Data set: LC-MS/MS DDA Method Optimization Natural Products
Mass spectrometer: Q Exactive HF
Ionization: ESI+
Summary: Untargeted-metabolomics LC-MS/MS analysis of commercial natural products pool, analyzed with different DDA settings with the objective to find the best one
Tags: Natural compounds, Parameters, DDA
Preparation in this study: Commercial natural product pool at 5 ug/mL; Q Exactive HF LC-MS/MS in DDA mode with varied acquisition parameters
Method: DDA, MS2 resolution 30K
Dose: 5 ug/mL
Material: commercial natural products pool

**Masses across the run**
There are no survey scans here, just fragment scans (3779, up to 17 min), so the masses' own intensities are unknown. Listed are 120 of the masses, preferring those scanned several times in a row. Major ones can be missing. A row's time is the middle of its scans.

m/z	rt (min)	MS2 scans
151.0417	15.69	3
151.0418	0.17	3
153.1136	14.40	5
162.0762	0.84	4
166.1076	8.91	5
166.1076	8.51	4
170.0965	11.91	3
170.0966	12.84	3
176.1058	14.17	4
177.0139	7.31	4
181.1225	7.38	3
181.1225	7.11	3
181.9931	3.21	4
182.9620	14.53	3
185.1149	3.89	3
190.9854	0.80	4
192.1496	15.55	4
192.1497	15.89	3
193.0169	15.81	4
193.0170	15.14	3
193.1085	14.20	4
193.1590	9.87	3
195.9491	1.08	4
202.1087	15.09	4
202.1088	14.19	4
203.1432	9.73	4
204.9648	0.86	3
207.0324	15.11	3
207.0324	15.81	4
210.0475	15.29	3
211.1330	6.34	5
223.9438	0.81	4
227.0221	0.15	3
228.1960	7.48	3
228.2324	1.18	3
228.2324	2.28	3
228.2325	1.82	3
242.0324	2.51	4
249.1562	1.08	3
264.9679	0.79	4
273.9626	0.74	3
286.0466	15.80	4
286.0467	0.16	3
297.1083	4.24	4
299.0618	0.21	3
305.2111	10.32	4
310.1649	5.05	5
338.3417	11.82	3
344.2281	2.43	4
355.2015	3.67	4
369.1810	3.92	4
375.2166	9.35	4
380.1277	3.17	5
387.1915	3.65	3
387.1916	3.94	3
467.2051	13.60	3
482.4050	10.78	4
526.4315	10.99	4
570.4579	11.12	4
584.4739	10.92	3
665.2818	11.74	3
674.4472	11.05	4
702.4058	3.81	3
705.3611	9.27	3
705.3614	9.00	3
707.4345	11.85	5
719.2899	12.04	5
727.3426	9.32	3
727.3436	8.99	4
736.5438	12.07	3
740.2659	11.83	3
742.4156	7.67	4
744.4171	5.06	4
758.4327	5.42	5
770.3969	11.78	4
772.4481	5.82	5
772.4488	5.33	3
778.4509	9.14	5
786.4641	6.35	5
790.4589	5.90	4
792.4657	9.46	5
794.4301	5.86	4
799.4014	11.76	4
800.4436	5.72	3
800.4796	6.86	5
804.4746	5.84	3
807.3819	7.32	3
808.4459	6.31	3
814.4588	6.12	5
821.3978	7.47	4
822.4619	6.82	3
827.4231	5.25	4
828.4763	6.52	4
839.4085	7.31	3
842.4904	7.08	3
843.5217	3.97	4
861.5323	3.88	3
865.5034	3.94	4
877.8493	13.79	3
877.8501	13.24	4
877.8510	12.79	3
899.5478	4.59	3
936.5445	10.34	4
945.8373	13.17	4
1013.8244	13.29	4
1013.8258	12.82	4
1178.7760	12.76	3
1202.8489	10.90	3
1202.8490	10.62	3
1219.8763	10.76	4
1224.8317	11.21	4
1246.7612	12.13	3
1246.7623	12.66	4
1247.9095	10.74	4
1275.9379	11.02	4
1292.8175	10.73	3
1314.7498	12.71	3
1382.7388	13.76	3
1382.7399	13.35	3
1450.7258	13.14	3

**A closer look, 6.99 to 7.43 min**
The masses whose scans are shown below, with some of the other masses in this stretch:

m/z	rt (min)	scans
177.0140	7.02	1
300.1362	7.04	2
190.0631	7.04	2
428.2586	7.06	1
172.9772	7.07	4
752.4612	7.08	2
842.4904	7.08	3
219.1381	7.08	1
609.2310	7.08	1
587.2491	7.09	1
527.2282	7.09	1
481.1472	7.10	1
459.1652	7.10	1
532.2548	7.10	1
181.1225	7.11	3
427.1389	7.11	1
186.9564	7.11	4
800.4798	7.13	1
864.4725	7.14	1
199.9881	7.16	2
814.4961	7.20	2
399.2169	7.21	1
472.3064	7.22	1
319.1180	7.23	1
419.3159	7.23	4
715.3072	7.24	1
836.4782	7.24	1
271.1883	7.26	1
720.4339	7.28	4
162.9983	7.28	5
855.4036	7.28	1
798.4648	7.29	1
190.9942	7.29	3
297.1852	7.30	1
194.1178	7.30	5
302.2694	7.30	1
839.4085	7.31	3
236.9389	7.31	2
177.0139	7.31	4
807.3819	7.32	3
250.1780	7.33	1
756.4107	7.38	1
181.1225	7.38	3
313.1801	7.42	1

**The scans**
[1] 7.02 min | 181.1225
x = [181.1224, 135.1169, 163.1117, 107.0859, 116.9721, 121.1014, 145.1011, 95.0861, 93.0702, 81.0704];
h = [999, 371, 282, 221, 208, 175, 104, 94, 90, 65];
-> Likely Dihydroactinidiolide, CC1(C)CCCC2(C)OC(=O)C=C12 (C11H16O2, [M+H]+).
Candidates for C11H16O2 [M+H]+, with the chance of each: Dihydroactinidiolide, CC1(C)CCCC2(C)OC(=O)C=C12 (82%); something else (18%)
Annotated peaks: 81.0704 C6H9+; 93.0702 C7H9+ loss of C4H8O2; 95.0861 C7H11+ loss of C4H6O2; 107.0859 C8H11+ loss of C3H6O2; 121.1014 C9H13+ loss of C2H4O2; 135.1169 C10H15+ loss of CH2O2; 145.1011 C11H13+ loss of 2 H2O; 163.1117 C11H15O+ loss of H2O; 181.1224 precursor

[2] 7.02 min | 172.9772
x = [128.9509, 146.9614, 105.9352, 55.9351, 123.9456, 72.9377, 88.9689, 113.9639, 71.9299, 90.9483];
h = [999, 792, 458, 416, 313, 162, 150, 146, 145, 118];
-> Likely inorganic or metal-containing ion.

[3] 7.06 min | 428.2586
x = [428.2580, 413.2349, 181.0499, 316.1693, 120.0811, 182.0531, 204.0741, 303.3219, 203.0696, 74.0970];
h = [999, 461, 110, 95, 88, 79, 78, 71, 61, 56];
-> Small ions: 120.0811 C8H10N+, 74.0970 C4H12N+. Possible markers: 120.0811 (phenylalanine immonium). No formula scored well. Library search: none.

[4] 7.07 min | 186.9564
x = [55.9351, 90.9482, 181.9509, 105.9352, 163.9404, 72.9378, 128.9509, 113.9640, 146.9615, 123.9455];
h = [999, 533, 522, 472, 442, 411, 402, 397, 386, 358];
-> Likely inorganic or metal-containing ion.

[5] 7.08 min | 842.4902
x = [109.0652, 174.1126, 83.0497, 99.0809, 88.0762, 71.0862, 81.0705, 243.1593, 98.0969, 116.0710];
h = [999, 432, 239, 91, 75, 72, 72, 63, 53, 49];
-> [M+H]+ of C43H71NO15; a weak lead is CCCCCC(=O)OC1C(C)OC(OC2C(C)OC(OC3C(CC=O)CC(C)C(O)C=CC=CCC(C)OC(=O)CC(OC(C)=O)C3OC)C(O)C2N(C)C)CC1(C)O or something close to it.
Candidates for C43H71NO15 [M+H]+, with the chance of each: CCCCCC(=O)OC1C(C)OC(OC2C(C)OC(OC3C(CC=O)CC(C)C(O)C=CC=CCC(C)OC(=O)CC(OC(C)=O)C3OC)C(O)C2N(C)C)CC1(C)O (16%); COC1C(OC(C)=O)CC(=O)OC(C)CC=CC=CC(O)C(C)CC(CC=O)C1OC1OC(C)C(OC2CC(C)(O)C(OC(=O)CCC(C)C)C(C)O2)C(N(C)C)C1O (10%); CCC(=O)OC1CC(=O)OC(C)CC=CC=CC(O)C(C)CC(CC=O)C(OC2OC(C)C(OC3CC(C)(O)C(OC(=O)CC(C)C)C(C)O3)C(N(C)C)C2O)C1OC (3%); something else (71%)
Annotated peaks: 71.0862 C5H11+; 81.0705 C6H9+; 83.0497 C5H7O+; 88.0762 C4H10NO+; 98.0969 C6H12N+; 99.0809 C6H11O+; 109.0652 C7H9O+; 116.0710 C5H10NO2+; 174.1126 C8H16NO3+; 243.1593 C13H23O4+

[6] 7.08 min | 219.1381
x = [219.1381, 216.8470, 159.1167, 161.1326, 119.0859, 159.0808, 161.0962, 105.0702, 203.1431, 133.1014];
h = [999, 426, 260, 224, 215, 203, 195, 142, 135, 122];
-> Ion formula C14H19O2+; adduct and structure open.
Annotated peaks: 105.0702 C8H9+; 119.0859 C9H11+; 133.1014 C10H13+ loss of C4H6O2; 159.0808 C11H11O+ loss of C3H8O; 159.1167 C12H15+ loss of C2H4O2; 161.0962 C11H13O+ loss of C3H6O; 161.1326 C12H17+ loss of C2H2O2; 219.1381 precursor

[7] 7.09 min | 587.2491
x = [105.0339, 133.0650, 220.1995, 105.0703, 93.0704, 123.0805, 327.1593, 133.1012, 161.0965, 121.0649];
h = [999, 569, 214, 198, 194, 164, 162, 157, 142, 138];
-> [M+H]+ of C31H38O11. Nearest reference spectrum Baccatin III, CC(=O)OC1=C2C(C)C(O)CC(O)(C(OC(=O)c3ccccc3)C3C4(OC(C)=O)COC4CC(O)C3(C)C1=O)C2(C)C; the fit is partial, so an isomer is as likely.
Annotated peaks: 93.0704 C7H9+; 105.0339 C7H5O+; 105.0703 C8H9+; 121.0649 C8H9O+; 123.0805 C8H11O+; 133.0650 C9H9O+; 133.1012 C10H13+; 161.0965 C11H13O+; 327.1593 C20H23O4+

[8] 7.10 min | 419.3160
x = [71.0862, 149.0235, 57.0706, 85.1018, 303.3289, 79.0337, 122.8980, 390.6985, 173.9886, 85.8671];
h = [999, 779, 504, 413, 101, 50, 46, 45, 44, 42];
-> Likely formula C26H42O4 ([M+H]+, ion C26H43O4+).
Annotated peaks: 57.0706 C4H9+; 71.0862 C5H11+; 85.1018 C6H13+; 149.0235 C8H5O3+

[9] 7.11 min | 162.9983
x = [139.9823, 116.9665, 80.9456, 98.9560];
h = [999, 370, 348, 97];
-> Likely inorganic or metal-containing ion.

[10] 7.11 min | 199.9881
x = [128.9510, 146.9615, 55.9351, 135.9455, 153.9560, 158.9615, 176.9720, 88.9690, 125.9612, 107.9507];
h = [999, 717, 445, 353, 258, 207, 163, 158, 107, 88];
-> Likely inorganic or metal-containing ion.

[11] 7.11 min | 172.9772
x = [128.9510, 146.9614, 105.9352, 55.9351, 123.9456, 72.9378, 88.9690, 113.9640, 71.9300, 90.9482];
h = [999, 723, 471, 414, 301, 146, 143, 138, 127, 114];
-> Likely inorganic or metal-containing ion.

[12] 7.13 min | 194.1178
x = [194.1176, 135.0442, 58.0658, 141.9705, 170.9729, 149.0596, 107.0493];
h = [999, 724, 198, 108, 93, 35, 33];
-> [M]+ of C11H16NO2; best candidate, uncertain: (4-carboxyphenyl)methyl-trimethylazanium, C[N+](C)(C)Cc1ccc(C(=O)O)cc1.
Candidates for C11H16NO2 [M]+, with the chance of each: (4-carboxyphenyl)methyl-trimethylazanium, C[N+](C)(C)Cc1ccc(C(=O)O)cc1 (56%); (3-carboxyphenyl)methyl-trimethylazanium, C[N+](C)(C)Cc1cccc(C(=O)O)c1 (6%); something else (38%)
Annotated peaks: 58.0658 C3H8N+; 107.0493 C7H7O+ loss of C4H9NO; 135.0442 C8H7O2+ loss of C3H9N; 149.0596 C9H9O2+ loss of C2H7N; 194.1176 precursor

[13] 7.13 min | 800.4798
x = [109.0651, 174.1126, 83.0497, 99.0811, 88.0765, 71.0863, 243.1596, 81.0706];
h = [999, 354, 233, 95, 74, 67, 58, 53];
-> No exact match. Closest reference: Turimycin H-5, COC1C(O)CC(=O)OC(C)CC=CC=CC(O)C(C)CC(CC=O)C1OC1OC(C)C(OC2CC(C)(O)C(OC(=O)CC(C)C)C(C)O2)C(N(C)C)C1O ([M+H]+ 786.4634), shifted by +14.0157 (+CH2). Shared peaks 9, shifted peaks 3. Formula C41H69NO14, [M+H]+. Reads as one more CH2 (methylated form or homolog).
Annotated peaks: 71.0863 C5H11+; 81.0706 C6H9+; 83.0497 C5H7O+; 88.0765 C4H10NO+; 99.0811 C6H11O+; 109.0651 C7H9O+; 174.1126 C8H16NO3+; 243.1596 C13H23O4+

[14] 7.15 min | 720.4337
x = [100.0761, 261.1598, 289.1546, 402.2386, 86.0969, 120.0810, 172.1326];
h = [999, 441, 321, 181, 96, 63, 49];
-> [M+H]+ of C40H57N5O7; probably Carfilzomib, CC(C)CC(NC(=O)C(CCc1ccccc1)NC(=O)CN1CCOCC1)C(=O)NC(Cc1ccccc1)C(=O)NC(CC(C)C)C(=O)C1(C)CO1 or a near isomer.
Annotated peaks: 86.0969 C5H12N+; 100.0761 C5H10NO+; 120.0810 C8H10N+; 172.1326 C9H18NO2+; 261.1598 C15H21N2O2+; 289.1546 C16H21N2O3+; 402.2386 C22H32N3O4+

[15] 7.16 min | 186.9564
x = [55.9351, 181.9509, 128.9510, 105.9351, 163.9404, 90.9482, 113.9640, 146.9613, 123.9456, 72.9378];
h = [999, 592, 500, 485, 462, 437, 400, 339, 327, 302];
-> Likely inorganic or metal-containing ion.

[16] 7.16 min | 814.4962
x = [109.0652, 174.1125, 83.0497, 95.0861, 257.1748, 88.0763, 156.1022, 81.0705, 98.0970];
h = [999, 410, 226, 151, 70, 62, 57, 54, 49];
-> Level 3: related to the [M+H]+ ion of Turimycin H-5, COC1C(O)CC(=O)OC(C)CC=CC=CC(O)C(C)CC(CC=O)C1OC1OC(C)C(OC2CC(C)(O)C(OC(=O)CC(C)C)C(C)O2)C(N(C)C)C1O, with +C2H4 (+28.0313 Da). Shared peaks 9, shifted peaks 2. So [M+H]+ of C42H71NO14. The formula is firmer than the structure.
Annotated peaks: 81.0705 C6H9+; 83.0497 C5H7O+; 88.0763 C4H10NO+; 98.0970 C6H12N+; 109.0652 C7H9O+; 156.1022 C8H14NO2+; 174.1125 C8H16NO3+; 257.1748 C14H25O4+

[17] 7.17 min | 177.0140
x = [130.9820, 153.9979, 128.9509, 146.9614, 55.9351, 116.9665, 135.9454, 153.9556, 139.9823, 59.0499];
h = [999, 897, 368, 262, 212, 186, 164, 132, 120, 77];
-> Likely inorganic or metal-containing ion.

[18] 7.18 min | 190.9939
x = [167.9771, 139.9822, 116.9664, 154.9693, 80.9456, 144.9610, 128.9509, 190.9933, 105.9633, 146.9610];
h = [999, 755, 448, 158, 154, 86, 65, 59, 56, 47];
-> Likely inorganic or metal-containing ion.

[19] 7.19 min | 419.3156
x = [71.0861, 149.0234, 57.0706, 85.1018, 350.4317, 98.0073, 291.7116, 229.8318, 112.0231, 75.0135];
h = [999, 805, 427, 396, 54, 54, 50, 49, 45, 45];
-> Likely formula C26H42O4 ([M+H]+, ion C26H43O4+).
Annotated peaks: 57.0706 C4H9+; 71.0861 C5H11+; 85.1018 C6H13+; 149.0234 C8H5O3+

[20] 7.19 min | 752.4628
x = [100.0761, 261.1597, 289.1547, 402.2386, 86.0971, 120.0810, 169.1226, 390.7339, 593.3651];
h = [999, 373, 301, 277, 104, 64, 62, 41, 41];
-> Best ion formula, uncertain: C41H62N5O8+. This scan alone may not settle the call.
Annotated peaks: 86.0971 C5H12N+; 100.0761 C5H10NO+; 120.0810 C8H10N+; 169.1226 C10H17O2+; 261.1597 C15H21N2O2+; 289.1547 C16H21N2O3+; 402.2386 C22H32N3O4+

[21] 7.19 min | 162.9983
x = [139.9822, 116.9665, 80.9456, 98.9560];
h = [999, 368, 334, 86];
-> Likely inorganic or metal-containing ion.

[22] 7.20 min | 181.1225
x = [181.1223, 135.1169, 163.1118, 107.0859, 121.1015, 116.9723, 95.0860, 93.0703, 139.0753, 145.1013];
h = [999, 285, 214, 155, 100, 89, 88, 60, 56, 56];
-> Neutral formula C11H16O2 ([M+H]+); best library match Dihydroactinidiolide, SMILES CC1(C)CCCC2(C)OC(=O)C=C12.
Annotated peaks: 93.0703 C7H9+ loss of C4H8O2; 95.0860 C7H11+ loss of C4H6O2; 107.0859 C8H11+ loss of C3H6O2; 121.1015 C9H13+ loss of C2H4O2; 135.1169 C10H15+ loss of CH2O2; 139.0753 C8H11O2+ loss of C3H6; 145.1013 C11H13+ loss of 2 H2O; 163.1118 C11H15O+ loss of H2O; 181.1223 precursor

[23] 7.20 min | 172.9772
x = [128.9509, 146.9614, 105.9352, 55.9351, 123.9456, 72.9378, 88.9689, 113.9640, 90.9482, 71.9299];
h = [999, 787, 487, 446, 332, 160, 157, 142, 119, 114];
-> Likely inorganic or metal-containing ion.

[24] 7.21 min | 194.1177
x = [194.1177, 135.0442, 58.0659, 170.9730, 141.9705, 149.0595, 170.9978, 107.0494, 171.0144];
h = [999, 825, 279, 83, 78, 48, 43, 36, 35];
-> [M]+ of C11H16NO2; best candidate, uncertain: (4-carboxyphenyl)methyl-trimethylazanium, C[N+](C)(C)Cc1ccc(C(=O)O)cc1.
Candidates for C11H16NO2 [M]+, with the chance of each: (4-carboxyphenyl)methyl-trimethylazanium, C[N+](C)(C)Cc1ccc(C(=O)O)cc1 (55%); (3-carboxyphenyl)methyl-trimethylazanium, C[N+](C)(C)Cc1cccc(C(=O)O)c1 (6%); something else (39%)
Annotated peaks: 58.0659 C3H8N+; 107.0494 C7H7O+ loss of C4H9NO; 135.0442 C8H7O2+ loss of C3H9N; 149.0595 C9H9O2+ loss of C2H7N; 194.1177 precursor

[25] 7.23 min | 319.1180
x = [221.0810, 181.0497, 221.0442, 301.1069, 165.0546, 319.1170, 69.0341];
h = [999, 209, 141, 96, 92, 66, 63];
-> Likely formula C17H18O6 ([M+H]+, ion C17H19O6+).
Candidates for C17H18O6 [M+H]+, with the chance of each: COC1=CC(=O)C2(Oc3cc(OC)cc(OC)c3C2=O)C(C)C1 (34%); Dechlorogriseofulvin, COC1=CC(=O)CC(C)C12Oc1cc(OC)cc(OC)c1C2=O (7%); something else (59%)
Annotated peaks: 69.0341 C4H5O+; 165.0546 C9H9O3+; 181.0497 C9H9O4+; 221.0442 C11H9O5+ loss of C6H10O; 221.0810 C12H13O4+ loss of C5H6O2; 301.1069 C17H17O5+ loss of H2O; 319.1170 precursor

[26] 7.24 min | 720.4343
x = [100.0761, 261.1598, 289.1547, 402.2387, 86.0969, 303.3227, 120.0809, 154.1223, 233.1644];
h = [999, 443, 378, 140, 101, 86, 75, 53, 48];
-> [M+H]+ of C40H57N5O7; probably Carfilzomib, CC(C)CC(NC(=O)C(CCc1ccccc1)NC(=O)CN1CCOCC1)C(=O)NC(Cc1ccccc1)C(=O)NC(CC(C)C)C(=O)C1(C)CO1 or a near isomer.
Annotated peaks: 86.0969 C5H12N+; 100.0761 C5H10NO+; 120.0809 C8H10N+; 154.1223 C9H16NO+; 233.1644 C14H21N2O+; 261.1598 C15H21N2O2+; 289.1547 C16H21N2O3+; 402.2387 C22H32N3O4+

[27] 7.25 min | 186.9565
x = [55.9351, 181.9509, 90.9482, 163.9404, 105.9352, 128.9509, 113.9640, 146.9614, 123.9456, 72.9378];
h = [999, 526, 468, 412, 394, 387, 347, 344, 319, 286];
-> Likely inorganic or metal-containing ion.

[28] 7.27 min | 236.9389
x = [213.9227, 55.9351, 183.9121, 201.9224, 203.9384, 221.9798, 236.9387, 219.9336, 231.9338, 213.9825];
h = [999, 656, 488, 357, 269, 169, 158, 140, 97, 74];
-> Likely inorganic or metal-containing ion.

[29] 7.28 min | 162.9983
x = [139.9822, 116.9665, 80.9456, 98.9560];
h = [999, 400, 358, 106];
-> Likely inorganic or metal-containing ion.

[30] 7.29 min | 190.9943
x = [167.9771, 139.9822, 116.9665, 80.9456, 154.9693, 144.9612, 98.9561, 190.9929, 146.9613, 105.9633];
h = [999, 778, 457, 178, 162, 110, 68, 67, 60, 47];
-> Likely inorganic or metal-containing ion.

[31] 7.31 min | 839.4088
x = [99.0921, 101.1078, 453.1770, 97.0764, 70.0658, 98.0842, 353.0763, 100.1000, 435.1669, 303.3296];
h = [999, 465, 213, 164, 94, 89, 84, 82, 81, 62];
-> Likely formula C43H58N4O13 ([M+H]+, ion C43H59N4O13+).
Candidates for C43H58N4O13 [M+H]+, with the chance of each: COC1C=COC2(C)Oc3c(C)c(O)c4c(O)c(c(C=NN5CCN(C)CC5)c(O)c4c3C2=O)NC(=O)C(C)=CC=CC(C)(O)C(O)C(C)C(O)C(C)C(OC(C)=O)C1C (9%); COC1C=COC2(C)Oc3c(C)c(O)c4c(O)c(c(C=NN5CCN(C)CC5)c(O)c4c3C2=O)NC(=O)C2(C)OC2C=CC(C)C(O)C(C)C(O)C(C)C(OC(C)=O)C1C (7%); COC1C=COC2(C)Oc3c(C)c(O)c4c(O)c(c(C=NN5CCN(C)CC5)c(O)c4c3C2=O)NC(=O)C(C)=CC2OC2C(C)C(O)C(C)C(O)C(C)C(OC(C)=O)C1C (6%); COC1C=COC2(C)Oc3c(C)c(O)c4c(O)c(c(C=NN5CCN(C)CC5)c(O)c4c3C2=O)NC(=O)C(C)=CC=CC(CO)C(O)C(C)C(O)C(C)C(OC(C)=O)C1C (5%); COC1C=COC2(C)Oc3c(C)c(O)c4c(O)c(c(C=NN5CCN(C)CC5)c(O)c4c3C2=O)NC(=O)C(C)=CC=CC(C)C(O)C(C)C(O)C(C)C(OC(C)=O)C1(C)O (5%); something else (68%)
Annotated peaks: 70.0658 C4H8N+; 97.0764 C5H9N2+; 99.0921 C5H11N2+; 101.1078 C5H13N2+; 353.0763 C18H13N2O6+

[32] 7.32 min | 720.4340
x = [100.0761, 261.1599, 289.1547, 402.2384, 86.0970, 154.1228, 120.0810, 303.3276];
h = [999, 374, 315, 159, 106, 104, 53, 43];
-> [M+H]+ of C40H57N5O7; probably Carfilzomib, CC(C)CC(NC(=O)C(CCc1ccccc1)NC(=O)CN1CCOCC1)C(=O)NC(Cc1ccccc1)C(=O)NC(CC(C)C)C(=O)C1(C)CO1 or a near isomer. Class: Polypeptides.
Annotated peaks: 86.0970 C5H12N+; 100.0761 C5H10NO+; 120.0810 C8H10N+; 154.1228 C9H16NO+; 261.1599 C15H21N2O2+; 289.1547 C16H21N2O3+; 402.2384 C22H32N3O4+

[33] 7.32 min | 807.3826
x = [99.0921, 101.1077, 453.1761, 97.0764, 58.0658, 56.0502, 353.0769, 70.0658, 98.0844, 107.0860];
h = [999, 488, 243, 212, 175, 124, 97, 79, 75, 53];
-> Likely formula C42H54N4O12 ([M+H]+, ion C42H55N4O12+).
Candidates for C42H54N4O12 [M+H]+, with the chance of each: CC(=O)OC1C(C)C(O)C=COC2(C)Oc3c(C)c(O)c4c(c3C2=O)C(=O)C(C=NN2CCN(C)CC2)=C(NC(=O)C(C)=CC=CC(C)C(O)C(C)C(O)C1C)C4=O (in silico) (9%); COC1C=COC2(C)Oc3c4c(O)c5c(O)c(c(C=NN6CCN(C)CC6)c(O)c5c3C2=O)NC(=O)C(C)=CC=CC(C)C(O)C(C)C(O)C(C)C(OC(C)=O)C41C (6%); COC1C=COC2(C)Oc3c(C)c(O)c4c(c3C2=O)C(=O)c2c(NN3CCN(C)CC3)c(c(=O)[nH]c2=C4O)=CC=CC(C)C(O)C(C)C(O)C(C)C(OC(C)=O)C1C (4%); something else (81%)
Annotated peaks: 56.0502 C3H6N+; 58.0658 C3H8N+; 70.0658 C4H8N+; 97.0764 C5H9N2+; 99.0921 C5H11N2+; 101.1077 C5H13N2+; 107.0860 C8H11+; 353.0769 C18H13N2O6+

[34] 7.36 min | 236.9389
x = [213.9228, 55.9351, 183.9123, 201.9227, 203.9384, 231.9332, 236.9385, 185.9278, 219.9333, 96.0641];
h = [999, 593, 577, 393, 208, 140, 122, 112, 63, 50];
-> Likely inorganic or metal-containing ion.

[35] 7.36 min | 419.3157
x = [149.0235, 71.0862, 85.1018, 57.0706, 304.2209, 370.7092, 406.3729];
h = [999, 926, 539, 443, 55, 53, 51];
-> Likely formula C26H42O4 ([M+H]+, ion C26H43O4+).
Annotated peaks: 57.0706 C4H9+; 71.0862 C5H11+; 85.1018 C6H13+; 149.0235 C8H5O3+

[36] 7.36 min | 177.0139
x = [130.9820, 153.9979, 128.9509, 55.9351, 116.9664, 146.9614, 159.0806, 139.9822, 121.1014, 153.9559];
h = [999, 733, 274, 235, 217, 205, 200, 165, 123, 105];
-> Likely inorganic or metal-containing ion.

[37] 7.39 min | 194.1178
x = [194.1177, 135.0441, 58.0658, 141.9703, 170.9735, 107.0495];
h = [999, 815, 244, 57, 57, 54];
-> [M]+ of C11H16NO2; best candidate, uncertain: (4-carboxyphenyl)methyl-trimethylazanium, C[N+](C)(C)Cc1ccc(C(=O)O)cc1.
Candidates for C11H16NO2 [M]+, with the chance of each: (4-carboxyphenyl)methyl-trimethylazanium, C[N+](C)(C)Cc1ccc(C(=O)O)cc1 (56%); (3-carboxyphenyl)methyl-trimethylazanium, C[N+](C)(C)Cc1cccc(C(=O)O)c1 (6%); something else (38%)
Annotated peaks: 58.0658 C3H8N+; 107.0495 C7H7O+ loss of C4H9NO; 135.0441 C8H7O2+ loss of C3H9N; 194.1177 precursor

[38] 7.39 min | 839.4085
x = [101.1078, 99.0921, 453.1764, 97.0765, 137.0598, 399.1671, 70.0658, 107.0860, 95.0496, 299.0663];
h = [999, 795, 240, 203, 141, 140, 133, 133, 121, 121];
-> Likely formula C43H58N4O13 ([M+H]+, ion C43H59N4O13+).
Candidates for C43H58N4O13 [M+H]+, with the chance of each: COC1C=COC2(C)Oc3c(C)c(O)c4c(O)c(c(C=NN5CCN(C)CC5)c(O)c4c3C2=O)NC(=O)C(C)=CC=CC(C)(O)C(O)C(C)C(O)C(C)C(OC(C)=O)C1C (9%); COC1C=COC2(C)Oc3c(C)c(O)c4c(O)c(c(C=NN5CCN(C)CC5)c(O)c4c3C2=O)NC(=O)C2(C)OC2C=CC(C)C(O)C(C)C(O)C(C)C(OC(C)=O)C1C (7%); COC1C=COC2(C)Oc3c(C)c(O)c4c(O)c(c(C=NN5CCN(C)CC5)c(O)c4c3C2=O)NC(=O)C(C)=CC2OC2C(C)C(O)C(C)C(O)C(C)C(OC(C)=O)C1C (6%); COC1C=COC2(C)Oc3c(C)c(O)c4c(O)c(c(C=NN5CCN(C)CC5)c(O)c4c3C2=O)NC(=O)C(C)=CC=CC(CO)C(O)C(C)C(O)C(C)C(OC(C)=O)C1C (5%); COC1C=COC2(C)Oc3c(C)c(O)c4c(O)c(c(C=NN5CCN(C)CC5)c(O)c4c3C2=O)NC(=O)C(C)=CC=CC(C)C(O)C(C)C(O)C(C)C(OC(C)=O)C1(C)O (5%); something else (68%)
Annotated peaks: 70.0658 C4H8N+; 95.0496 C6H7O+; 97.0765 C5H9N2+; 99.0921 C5H11N2+; 101.1078 C5H13N2+; 107.0860 C8H11+; 137.0598 C8H9O2+; 299.0663 C15H11N2O5+; 399.1671 C20H23N4O5+

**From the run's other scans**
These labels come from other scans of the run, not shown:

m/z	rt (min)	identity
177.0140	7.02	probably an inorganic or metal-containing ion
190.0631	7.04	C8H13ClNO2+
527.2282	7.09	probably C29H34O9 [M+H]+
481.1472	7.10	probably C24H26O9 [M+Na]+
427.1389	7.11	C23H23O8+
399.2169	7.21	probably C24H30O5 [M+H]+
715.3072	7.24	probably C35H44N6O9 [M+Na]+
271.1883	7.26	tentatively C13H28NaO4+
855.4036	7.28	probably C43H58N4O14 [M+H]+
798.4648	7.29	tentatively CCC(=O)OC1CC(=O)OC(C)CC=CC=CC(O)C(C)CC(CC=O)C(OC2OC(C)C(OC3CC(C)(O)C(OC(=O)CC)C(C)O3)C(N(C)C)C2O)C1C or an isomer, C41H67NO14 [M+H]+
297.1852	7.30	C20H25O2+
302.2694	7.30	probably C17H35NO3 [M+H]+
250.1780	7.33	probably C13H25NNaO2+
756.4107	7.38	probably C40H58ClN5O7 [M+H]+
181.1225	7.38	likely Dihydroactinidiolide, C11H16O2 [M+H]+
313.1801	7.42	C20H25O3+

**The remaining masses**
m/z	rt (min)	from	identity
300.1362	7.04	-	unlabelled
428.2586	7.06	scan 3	unlabelled
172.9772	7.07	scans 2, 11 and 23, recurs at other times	probably an inorganic or metal-containing ion (perhaps background, or a peak's tail)
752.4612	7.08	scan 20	tentatively C41H62N5O8+
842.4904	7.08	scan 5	tentatively CCCCCC(=O)OC1C(C)OC(OC2C(C)OC(OC3C(CC=O)CC(C)C(O)C=CC=CCC(C)OC(=O)CC(OC(C)=O)C3OC)C(O)C2N(C)C)CC1(C)O or an isomer, C43H71NO15 [M+H]+
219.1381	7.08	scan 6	C14H19O2+
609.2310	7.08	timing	probably [M+Na]+ of the molecule that gives 587.2491 (tentatively Baccatin III or an isomer)
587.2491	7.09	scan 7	tentatively Baccatin III or an isomer, C31H38O11 [M+H]+
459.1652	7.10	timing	probably [M+H]+ of the molecule that gives 481.1472 (C24H26O9)
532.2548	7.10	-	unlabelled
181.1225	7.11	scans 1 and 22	likely Dihydroactinidiolide, C11H16O2 [M+H]+
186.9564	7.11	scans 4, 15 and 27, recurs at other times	probably an inorganic or metal-containing ion (perhaps background, or a peak's tail)
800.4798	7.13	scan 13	probably C41H69NO14 [M+H]+
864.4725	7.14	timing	probably [M+Na]+ of the molecule that gives 842.4904 (C43H71NO15)
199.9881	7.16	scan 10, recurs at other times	probably an inorganic or metal-containing ion (perhaps background, or a peak's tail)
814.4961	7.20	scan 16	probably C42H71NO14 [M+H]+
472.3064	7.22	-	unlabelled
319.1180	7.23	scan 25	probably C17H18O6 [M+H]+
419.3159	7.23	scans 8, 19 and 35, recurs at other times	probably C26H42O4 [M+H]+ (perhaps background, or a peak's tail)
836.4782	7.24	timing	probably [M+Na]+ of the molecule that gives 814.4961 (C42H71NO14)
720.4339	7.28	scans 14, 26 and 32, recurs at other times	likely Carfilzomib or an isomer, C40H57N5O7 [M+H]+ (perhaps background, or a peak's tail)
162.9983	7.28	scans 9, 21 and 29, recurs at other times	probably an inorganic or metal-containing ion (perhaps background, or a peak's tail)
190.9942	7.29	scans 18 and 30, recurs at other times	probably an inorganic or metal-containing ion (perhaps background, or a peak's tail)
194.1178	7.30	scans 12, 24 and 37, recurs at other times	tentatively (4-carboxyphenyl)methyl-trimethylazanium, C11H16NO2 [M]+, usually a lab contaminant (perhaps background, or a peak's tail)
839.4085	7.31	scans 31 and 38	probably C43H58N4O13 [M+H]+
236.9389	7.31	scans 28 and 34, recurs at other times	probably an inorganic or metal-containing ion (perhaps background, or a peak's tail)
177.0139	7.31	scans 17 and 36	probably an inorganic or metal-containing ion
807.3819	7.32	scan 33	probably C42H54N4O12 [M+H]+

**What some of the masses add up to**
- At 7.08 min, 2 masses probably come from one molecule, tentatively CCCCCC(=O)OC1C(C)OC(OC2C(C)OC(OC3C(CC=O)CC(C)C(O)C=CC=CCC(C)OC(=O)CC(OC(C)=O)C3OC)C(O)C2N(C)C)CC1(C)O or an isomer (C43H71NO15): 842.4904 [M+H]+ and 864.4725 [M+Na]+.
- At 7.09 min, 2 masses probably come from one molecule, tentatively Baccatin III or an isomer (C31H38O11): 587.2491 [M+H]+ and 609.2310 [M+Na]+.
- At 7.10 min, 2 masses probably come from one molecule, C24H26O9: 481.1472 [M+Na]+ and 459.1652 [M+H]+.
- At 7.20 min, 2 masses probably come from one molecule, C42H71NO14: 814.4961 [M+H]+ and 836.4782 [M+Na]+.